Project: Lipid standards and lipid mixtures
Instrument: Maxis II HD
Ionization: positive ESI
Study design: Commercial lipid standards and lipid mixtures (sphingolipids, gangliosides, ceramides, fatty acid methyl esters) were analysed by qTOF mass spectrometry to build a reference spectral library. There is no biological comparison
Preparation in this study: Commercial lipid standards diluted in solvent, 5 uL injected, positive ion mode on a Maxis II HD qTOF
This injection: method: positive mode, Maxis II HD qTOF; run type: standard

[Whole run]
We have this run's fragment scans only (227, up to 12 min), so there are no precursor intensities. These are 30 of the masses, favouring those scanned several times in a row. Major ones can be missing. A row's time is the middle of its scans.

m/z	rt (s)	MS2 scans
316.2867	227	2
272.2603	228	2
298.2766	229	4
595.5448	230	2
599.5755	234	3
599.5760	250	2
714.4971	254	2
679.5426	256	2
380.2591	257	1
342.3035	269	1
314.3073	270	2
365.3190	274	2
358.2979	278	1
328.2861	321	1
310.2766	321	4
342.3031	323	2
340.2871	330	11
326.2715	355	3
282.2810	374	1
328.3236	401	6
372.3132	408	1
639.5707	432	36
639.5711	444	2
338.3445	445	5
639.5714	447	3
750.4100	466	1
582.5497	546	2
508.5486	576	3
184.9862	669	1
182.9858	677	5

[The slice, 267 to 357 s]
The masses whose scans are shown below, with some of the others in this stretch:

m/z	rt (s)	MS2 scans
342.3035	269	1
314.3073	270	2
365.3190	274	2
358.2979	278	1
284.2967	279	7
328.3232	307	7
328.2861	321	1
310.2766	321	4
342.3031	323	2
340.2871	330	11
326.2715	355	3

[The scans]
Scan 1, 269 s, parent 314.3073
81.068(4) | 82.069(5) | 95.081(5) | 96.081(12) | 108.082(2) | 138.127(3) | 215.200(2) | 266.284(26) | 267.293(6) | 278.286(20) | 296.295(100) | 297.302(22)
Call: C19H40NO2+; most likely C19H39NO2 as [M+H]+. No structure assigned. (p = 0.96).
Assigned peaks: m/z 96.081 C6H10N+; m/z 266.284 C18H36N+; m/z 278.286 C19H36N+; m/z 296.295 C19H38NO+

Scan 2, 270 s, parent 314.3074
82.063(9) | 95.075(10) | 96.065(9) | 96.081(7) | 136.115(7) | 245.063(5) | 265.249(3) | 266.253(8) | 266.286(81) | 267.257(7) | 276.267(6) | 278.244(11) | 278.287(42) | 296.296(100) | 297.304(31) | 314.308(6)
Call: C19H40NO2+; most likely C19H39NO2 as [M+H]+. No structure assigned. (p = 0.94).
Assigned peaks: m/z 96.081 C6H10N+; m/z 266.286 C18H36N+; m/z 278.287 C19H36N+; m/z 296.296 C19H38NO+; m/z 314.308 C19H40NO2+ (precursor)

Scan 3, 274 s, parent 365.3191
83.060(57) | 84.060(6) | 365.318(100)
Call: Ion formula probably C22H41N2O2+. (p = 0.81). Class: Fatty Acyls.
Assigned peaks: m/z 83.060 C4H7N2+; m/z 365.318 C22H41N2O2+ (precursor)
Chance of each structure for C22H41N2O2 [M]+: 1-(3-methylimidazol-3-ium-1-yl)ethyl hexadecanoate, CCCCCCCCCCCCCCCC(=O)OC(C)n1cc[n+](C)c1 (0.10); something else (0.90)

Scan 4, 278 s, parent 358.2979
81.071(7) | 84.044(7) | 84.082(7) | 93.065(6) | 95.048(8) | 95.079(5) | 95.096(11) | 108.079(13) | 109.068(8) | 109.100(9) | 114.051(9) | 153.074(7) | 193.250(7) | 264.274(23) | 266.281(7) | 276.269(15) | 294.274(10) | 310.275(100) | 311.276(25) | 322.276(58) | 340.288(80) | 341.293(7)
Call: The ion is C20H40NO4+. (p = 1.00).
Assigned peaks: m/z 81.071 C6H9+; m/z 84.044 C4H6NO+; m/z 84.082 C5H10N+; m/z 95.048 C6H7O+; m/z 108.079 C7H10N+; m/z 109.100 C8H13+; m/z 276.269 C19H34N+; m/z 310.275 C19H36NO2+; m/z 322.276 C20H36NO2+

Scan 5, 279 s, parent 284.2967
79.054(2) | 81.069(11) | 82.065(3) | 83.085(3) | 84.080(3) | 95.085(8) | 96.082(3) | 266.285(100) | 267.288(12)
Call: C18H38NO+; most likely C18H37NO as [M+H]+. No structure assigned. (p = 0.93).
Assigned peaks: m/z 81.069 C6H9+; m/z 95.085 C7H11+; m/z 266.285 C18H36N+
Chance of each structure for C18H37NO [M+H]+: N-octadecylidenehydroxylamine, CCCCCCCCCCCCCCCCCC=NO (0.32); N-octadecan-2-ylidenehydroxylamine, CCCCCCCCCCCCCCCCC(C)=NO (0.13); something else (0.55)

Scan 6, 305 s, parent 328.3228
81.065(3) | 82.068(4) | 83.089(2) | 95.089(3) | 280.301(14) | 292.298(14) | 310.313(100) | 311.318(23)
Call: C20H42NO2+; most likely C20H41NO2 as [M+H]+. No structure assigned. (p = 0.94). Class: Organooxygen compounds.
Assigned peaks: m/z 280.301 C19H38N+; m/z 292.298 C20H38N+; m/z 310.313 C20H40NO+

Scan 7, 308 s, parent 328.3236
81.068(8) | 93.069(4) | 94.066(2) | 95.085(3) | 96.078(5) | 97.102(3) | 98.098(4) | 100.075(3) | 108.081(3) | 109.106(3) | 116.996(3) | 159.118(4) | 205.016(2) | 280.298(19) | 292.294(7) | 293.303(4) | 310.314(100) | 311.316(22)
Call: C20H42NO2+; most likely C20H41NO2 as [M+H]+. No structure assigned. (p = 0.94). Class: Organooxygen compounds.
Assigned peaks: m/z 280.298 C19H38N+; m/z 310.314 C20H40NO+

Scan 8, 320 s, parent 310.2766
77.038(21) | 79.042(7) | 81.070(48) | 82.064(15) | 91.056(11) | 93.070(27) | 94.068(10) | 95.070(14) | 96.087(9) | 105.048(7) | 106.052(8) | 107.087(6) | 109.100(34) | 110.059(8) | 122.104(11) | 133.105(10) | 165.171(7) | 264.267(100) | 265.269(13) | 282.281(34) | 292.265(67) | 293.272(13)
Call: The ion is C19H36NO2+. (p = 0.98).
Assigned peaks: m/z 77.038 C6H5+; m/z 81.070 C6H9+; m/z 93.070 C7H9+; m/z 107.087 C8H11+; m/z 109.100 C8H13+; m/z 110.059 C6H8NO+; m/z 264.267 C18H34N+; m/z 282.281 C18H36NO+; m/z 292.265 C19H34NO+

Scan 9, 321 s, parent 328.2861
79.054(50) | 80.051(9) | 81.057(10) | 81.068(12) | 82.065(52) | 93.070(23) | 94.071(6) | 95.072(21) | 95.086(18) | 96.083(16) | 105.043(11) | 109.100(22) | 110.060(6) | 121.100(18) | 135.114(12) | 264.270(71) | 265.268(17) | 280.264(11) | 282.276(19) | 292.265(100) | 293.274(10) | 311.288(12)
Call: C19H38NO3+; most likely C19H37NO3 as [M+H]+. No structure assigned. (p = 0.95).
Assigned peaks: m/z 79.054 C6H7+; m/z 80.051 C5H6N+; m/z 82.065 C5H8N+; m/z 93.070 C7H9+; m/z 95.086 C7H11+; m/z 109.100 C8H13+; m/z 110.060 C6H8NO+; m/z 264.270 C18H34N+; m/z 280.264 C18H34NO+; m/z 292.265 C19H34NO+
Chance of each structure for C19H37NO3 [M+H]+: N-methylsphingosine, CCCCCCCCCCCCCC=CC(O)C(CO)NC=O (0.45); [(E,2S,3R)-2-amino-1-hydroxyoctadec-4-en-3-yl] formate, CCCCCCCCCCCCCC=CC(OC=O)C(N)CO (0.09); 2-[(1S)-1-amino-2-hydroxyethyl]-2-hydroxyheptadec-3-enal, CCCCCCCCCCCCCC=CC(O)(C=O)C(N)CO (0.08); something else (0.38)

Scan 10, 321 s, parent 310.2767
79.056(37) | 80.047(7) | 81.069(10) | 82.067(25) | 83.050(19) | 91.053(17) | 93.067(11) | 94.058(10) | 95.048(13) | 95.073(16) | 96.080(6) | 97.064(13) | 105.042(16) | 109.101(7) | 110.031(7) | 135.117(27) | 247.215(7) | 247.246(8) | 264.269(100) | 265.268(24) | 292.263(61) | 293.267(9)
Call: Elutes with scan 9, and together they fit one molecule, C19H37NO3, as [M+H]+ there and [M+H-H2O]+ here. So this ion is probably C19H36NO2+.
Assigned peaks: m/z 79.056 C6H7+; m/z 81.069 C6H9+; m/z 82.067 C5H8N+; m/z 83.050 C5H7O+; m/z 91.053 C7H7+; m/z 95.048 C6H7O+; m/z 96.080 C6H10N+; m/z 97.064 C6H9O+; m/z 109.101 C8H13+; m/z 135.117 C10H15+; m/z 264.269 C18H34N+; m/z 292.263 C19H34NO+

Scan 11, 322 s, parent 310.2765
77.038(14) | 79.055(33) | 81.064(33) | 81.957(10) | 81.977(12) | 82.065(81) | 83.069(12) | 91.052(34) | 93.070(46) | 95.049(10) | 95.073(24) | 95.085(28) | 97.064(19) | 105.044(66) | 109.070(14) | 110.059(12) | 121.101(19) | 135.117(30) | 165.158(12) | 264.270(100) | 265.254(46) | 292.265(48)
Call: Elutes with scan 9, and the two masses fit one molecule, C19H37NO3, as [M+H]+ there and [M+H-H2O]+ here. That would make the ion C19H36NO2+.
Assigned peaks: m/z 77.038 C6H5+; m/z 79.055 C6H7+; m/z 82.065 C5H8N+; m/z 93.070 C7H9+; m/z 95.049 C6H7O+; m/z 95.085 C7H11+; m/z 97.064 C6H9O+; m/z 110.059 C6H8NO+; m/z 121.101 C9H13+; m/z 135.117 C10H15+; m/z 264.270 C18H34N+; m/z 265.254 C18H33O+; m/z 292.265 C19H34NO+

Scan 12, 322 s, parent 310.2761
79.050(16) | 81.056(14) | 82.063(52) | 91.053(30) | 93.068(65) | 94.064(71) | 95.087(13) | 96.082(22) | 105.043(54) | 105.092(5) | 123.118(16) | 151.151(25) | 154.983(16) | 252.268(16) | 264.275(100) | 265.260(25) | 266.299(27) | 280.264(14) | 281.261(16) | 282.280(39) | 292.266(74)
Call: Comes out with scan 9, and together they fit one molecule, C19H37NO3, as [M+H]+ there and [M+H-H2O]+ here. So this ion is probably C19H36NO2+.

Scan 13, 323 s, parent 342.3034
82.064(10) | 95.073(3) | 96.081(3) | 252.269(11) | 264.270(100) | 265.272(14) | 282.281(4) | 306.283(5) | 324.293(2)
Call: Level 3: C20H39NO3 | [M+H]+ | Cer 18:1;O2/2:0 or isomer. (ceramide).
Assigned peaks: m/z 252.269 C17H34N+; m/z 264.270 C18H34N+; m/z 324.293 C20H38NO2+

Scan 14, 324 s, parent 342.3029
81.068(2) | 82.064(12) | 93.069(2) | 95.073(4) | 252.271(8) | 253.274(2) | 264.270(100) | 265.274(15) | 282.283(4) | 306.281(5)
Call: [M+H]+ of C20H39NO3. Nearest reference: Cer 18:1;O2/2:0; the fit is partial. Belongs to ceramide.
Assigned peaks: m/z 82.064 C5H8N+; m/z 93.069 C7H9+; m/z 252.271 C17H34N+; m/z 264.270 C18H34N+; m/z 306.281 C20H36NO+

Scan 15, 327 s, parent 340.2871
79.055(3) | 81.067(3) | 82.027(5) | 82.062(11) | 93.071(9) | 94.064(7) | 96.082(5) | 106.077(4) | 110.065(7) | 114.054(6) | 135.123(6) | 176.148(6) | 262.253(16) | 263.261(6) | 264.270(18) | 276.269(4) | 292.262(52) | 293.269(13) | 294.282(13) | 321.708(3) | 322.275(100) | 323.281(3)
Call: The ion is C20H38NO3+. (p = 1.00).
Assigned peaks: m/z 82.027 C4H4NO+; m/z 93.071 C7H9+; m/z 94.064 C6H8N+; m/z 96.082 C6H10N+; m/z 114.054 C5H8NO2+; m/z 262.253 C18H32N+; m/z 264.270 C18H34N+; m/z 292.262 C19H34NO+; m/z 294.282 C19H36NO+; m/z 322.275 C20H36NO2+

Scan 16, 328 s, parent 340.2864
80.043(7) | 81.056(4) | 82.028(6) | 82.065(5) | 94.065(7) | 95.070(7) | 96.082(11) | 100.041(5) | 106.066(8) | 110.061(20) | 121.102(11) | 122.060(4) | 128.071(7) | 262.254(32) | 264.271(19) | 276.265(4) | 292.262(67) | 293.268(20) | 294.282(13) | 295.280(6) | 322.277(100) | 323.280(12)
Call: The ion is C20H38NO3+. (p = 1.00).
Assigned peaks: m/z 82.028 C4H4NO+; m/z 82.065 C5H8N+; m/z 94.065 C6H8N+; m/z 96.082 C6H10N+; m/z 106.066 C7H8N+; m/z 110.061 C6H8NO+; m/z 121.102 C9H13+; m/z 128.071 C6H10NO2+; m/z 262.254 C18H32N+; m/z 264.271 C18H34N+; m/z 292.262 C19H34NO+; m/z 294.282 C19H36NO+; m/z 322.277 C20H36NO2+

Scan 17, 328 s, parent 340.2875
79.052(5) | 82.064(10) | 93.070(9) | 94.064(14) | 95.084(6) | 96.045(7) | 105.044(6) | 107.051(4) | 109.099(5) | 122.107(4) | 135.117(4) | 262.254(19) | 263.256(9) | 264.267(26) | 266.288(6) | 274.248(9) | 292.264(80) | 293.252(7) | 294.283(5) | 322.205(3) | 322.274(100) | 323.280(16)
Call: The ion is C20H38NO3+. (p = 1.00).
Assigned peaks: m/z 82.064 C5H8N+; m/z 93.070 C7H9+; m/z 94.064 C6H8N+; m/z 95.084 C7H11+; m/z 96.045 C5H6NO+; m/z 262.254 C18H32N+; m/z 264.267 C18H34N+; m/z 292.264 C19H34NO+; m/z 322.274 C20H36NO2+

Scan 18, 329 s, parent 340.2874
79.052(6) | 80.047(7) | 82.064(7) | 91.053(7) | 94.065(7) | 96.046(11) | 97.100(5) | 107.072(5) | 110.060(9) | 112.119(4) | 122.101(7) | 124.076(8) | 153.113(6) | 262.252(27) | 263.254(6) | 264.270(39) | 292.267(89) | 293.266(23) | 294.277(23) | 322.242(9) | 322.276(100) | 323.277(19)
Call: Precursor loses H2O to 322.276. Fragments with one fitting formula: 97.100 C7H13+, 96.046 C5H6NO+, 94.065 C6H8N+.

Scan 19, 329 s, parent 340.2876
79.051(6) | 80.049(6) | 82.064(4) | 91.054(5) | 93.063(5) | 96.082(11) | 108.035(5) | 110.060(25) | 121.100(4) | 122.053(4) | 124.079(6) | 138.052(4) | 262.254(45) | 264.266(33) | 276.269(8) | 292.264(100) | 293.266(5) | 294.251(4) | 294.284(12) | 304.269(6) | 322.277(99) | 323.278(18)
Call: The ion is C20H38NO3+. (p = 1.00).
Assigned peaks: m/z 80.049 C5H6N+; m/z 91.054 C7H7+; m/z 96.082 C6H10N+; m/z 110.060 C6H8NO+; m/z 121.100 C9H13+; m/z 262.254 C18H32N+; m/z 276.269 C19H34N+; m/z 292.264 C19H34NO+; m/z 322.277 C20H36NO2+

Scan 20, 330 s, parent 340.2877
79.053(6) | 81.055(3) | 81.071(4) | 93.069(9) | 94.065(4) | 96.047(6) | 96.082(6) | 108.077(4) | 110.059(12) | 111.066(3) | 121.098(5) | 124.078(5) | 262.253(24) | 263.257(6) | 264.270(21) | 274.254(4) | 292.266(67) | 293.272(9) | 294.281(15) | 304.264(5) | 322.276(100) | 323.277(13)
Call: The ion is C20H38NO3+. (p = 1.00).
Assigned peaks: m/z 79.053 C6H7+; m/z 93.069 C7H9+; m/z 96.082 C6H10N+; m/z 110.059 C6H8NO+; m/z 262.253 C18H32N+; m/z 264.270 C18H34N+; m/z 292.266 C19H34NO+; m/z 294.281 C19H36NO+; m/z 304.264 C20H34NO+; m/z 322.276 C20H36NO2+

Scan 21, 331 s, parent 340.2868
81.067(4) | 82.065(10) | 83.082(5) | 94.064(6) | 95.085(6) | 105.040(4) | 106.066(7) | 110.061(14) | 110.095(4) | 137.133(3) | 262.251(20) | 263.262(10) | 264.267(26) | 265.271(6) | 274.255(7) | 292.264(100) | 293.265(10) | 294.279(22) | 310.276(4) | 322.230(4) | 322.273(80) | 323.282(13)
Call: The ion is C20H38NO3+. (p = 1.00).
Assigned peaks: m/z 82.065 C5H8N+; m/z 94.064 C6H8N+; m/z 95.085 C7H11+; m/z 106.066 C7H8N+; m/z 110.061 C6H8NO+; m/z 262.251 C18H32N+; m/z 264.267 C18H34N+; m/z 274.255 C19H32N+; m/z 292.264 C19H34NO+; m/z 294.279 C19H36NO+; m/z 322.273 C20H36NO2+

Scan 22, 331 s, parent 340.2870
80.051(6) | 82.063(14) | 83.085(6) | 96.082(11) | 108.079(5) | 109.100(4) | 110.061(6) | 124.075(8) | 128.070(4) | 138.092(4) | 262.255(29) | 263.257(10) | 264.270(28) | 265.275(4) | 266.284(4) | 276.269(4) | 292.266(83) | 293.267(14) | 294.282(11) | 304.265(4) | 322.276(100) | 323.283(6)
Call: The ion is C20H38NO3+. (p = 1.00).
Assigned peaks: m/z 83.085 C6H11+; m/z 96.082 C6H10N+; m/z 110.061 C6H8NO+; m/z 124.075 C7H10NO+; m/z 262.255 C18H32N+; m/z 264.270 C18H34N+; m/z 266.284 C18H36N+; m/z 292.266 C19H34NO+; m/z 294.282 C19H36NO+; m/z 304.265 C20H34NO+; m/z 322.276 C20H36NO2+

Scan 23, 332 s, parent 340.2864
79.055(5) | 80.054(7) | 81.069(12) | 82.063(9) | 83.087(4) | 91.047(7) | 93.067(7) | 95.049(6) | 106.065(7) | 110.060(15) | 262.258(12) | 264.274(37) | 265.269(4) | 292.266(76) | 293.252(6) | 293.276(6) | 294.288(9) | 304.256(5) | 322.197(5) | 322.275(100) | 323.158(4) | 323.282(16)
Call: The ion is C20H38NO3+. (p = 1.00).
Assigned peaks: m/z 79.055 C6H7+; m/z 81.069 C6H9+; m/z 95.049 C6H7O+; m/z 106.065 C7H8N+; m/z 110.060 C6H8NO+; m/z 292.266 C19H34NO+; m/z 322.275 C20H36NO2+

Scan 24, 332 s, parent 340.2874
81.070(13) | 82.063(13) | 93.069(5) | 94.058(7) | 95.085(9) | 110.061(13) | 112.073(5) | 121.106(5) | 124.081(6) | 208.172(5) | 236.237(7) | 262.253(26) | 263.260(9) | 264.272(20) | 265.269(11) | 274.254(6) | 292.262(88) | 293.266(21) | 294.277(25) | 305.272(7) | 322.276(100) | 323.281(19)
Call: The ion is C20H38NO3+. (p = 1.00).
Assigned peaks: m/z 81.070 C6H9+; m/z 93.069 C7H9+; m/z 95.085 C7H11+; m/z 110.061 C6H8NO+; m/z 236.237 C16H30N+; m/z 262.253 C18H32N+; m/z 274.254 C19H32N+; m/z 292.262 C19H34NO+; m/z 294.277 C19H36NO+; m/z 322.276 C20H36NO2+

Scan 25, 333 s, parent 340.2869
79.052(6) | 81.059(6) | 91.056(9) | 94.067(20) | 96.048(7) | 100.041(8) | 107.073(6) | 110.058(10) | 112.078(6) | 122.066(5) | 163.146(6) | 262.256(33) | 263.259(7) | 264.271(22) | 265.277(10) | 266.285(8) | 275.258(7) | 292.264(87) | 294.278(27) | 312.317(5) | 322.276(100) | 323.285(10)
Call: The ion is C20H38NO3+. (p = 1.00).
Assigned peaks: m/z 91.056 C7H7+; m/z 264.271 C18H34N+; m/z 266.285 C18H36N+; m/z 275.258 C16H35O3+; m/z 292.264 C19H34NO+; m/z 294.278 C19H36NO+; m/z 322.276 C20H36NO2+

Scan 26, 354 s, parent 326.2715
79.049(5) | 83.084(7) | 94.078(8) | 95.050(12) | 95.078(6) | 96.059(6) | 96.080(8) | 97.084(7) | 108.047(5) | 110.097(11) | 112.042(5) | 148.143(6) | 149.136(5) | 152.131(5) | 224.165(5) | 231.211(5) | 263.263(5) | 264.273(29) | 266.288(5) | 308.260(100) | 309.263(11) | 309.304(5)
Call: C19H36NO3+; most likely C19H35NO3 as [M+H]+. No structure assigned. (p = 0.76).
Assigned peaks: m/z 83.084 C6H11+; m/z 95.050 C6H7O+; m/z 96.080 C6H10N+; m/z 110.097 C7H12N+; m/z 224.165 C13H22NO2+; m/z 231.211 C17H27+; m/z 308.260 C19H34NO2+

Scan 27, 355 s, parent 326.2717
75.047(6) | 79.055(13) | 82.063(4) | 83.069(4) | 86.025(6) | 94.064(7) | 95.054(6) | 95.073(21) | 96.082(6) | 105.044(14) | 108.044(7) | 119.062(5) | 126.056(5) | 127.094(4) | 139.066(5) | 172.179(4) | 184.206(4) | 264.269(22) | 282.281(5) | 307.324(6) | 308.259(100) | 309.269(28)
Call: C19H36NO3+; most likely C19H35NO3 as [M+H]+. No structure assigned. (p = 0.77).
Assigned peaks: m/z 79.055 C6H7+; m/z 86.025 C3H4NO2+; m/z 96.082 C6H10N+; m/z 108.044 C6H6NO+; m/z 126.056 C6H8NO2+; m/z 264.269 C18H34N+; m/z 282.281 C18H36NO+; m/z 308.259 C19H34NO2+

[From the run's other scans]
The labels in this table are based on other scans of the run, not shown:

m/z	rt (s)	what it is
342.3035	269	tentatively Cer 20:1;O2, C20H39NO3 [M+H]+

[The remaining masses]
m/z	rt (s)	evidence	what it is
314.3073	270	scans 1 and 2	probably C19H39NO2 [M+H]+
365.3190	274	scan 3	tentatively C22H41N2O2+
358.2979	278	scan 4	C20H40NO4+
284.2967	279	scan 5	probably C18H37NO [M+H]+
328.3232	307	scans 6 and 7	probably C20H41NO2 [M+H]+
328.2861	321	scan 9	probably C19H37NO3 [M+H]+
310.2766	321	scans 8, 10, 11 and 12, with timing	probably [M+H-H2O]+ of the molecule that gives 328.2861 (C19H37NO3)
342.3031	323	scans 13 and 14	tentatively Cer 18:1;O2/2:0 or an isomer, C20H39NO3 [M+H]+
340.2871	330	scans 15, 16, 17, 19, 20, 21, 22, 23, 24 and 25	C20H38NO3+
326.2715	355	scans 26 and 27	probably C19H35NO3 [M+H]+

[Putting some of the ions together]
- At 321 s, 2 masses probably come from one molecule, C19H37NO3: 328.2861 [M+H]+ and 310.2766 [M+H-H2O]+.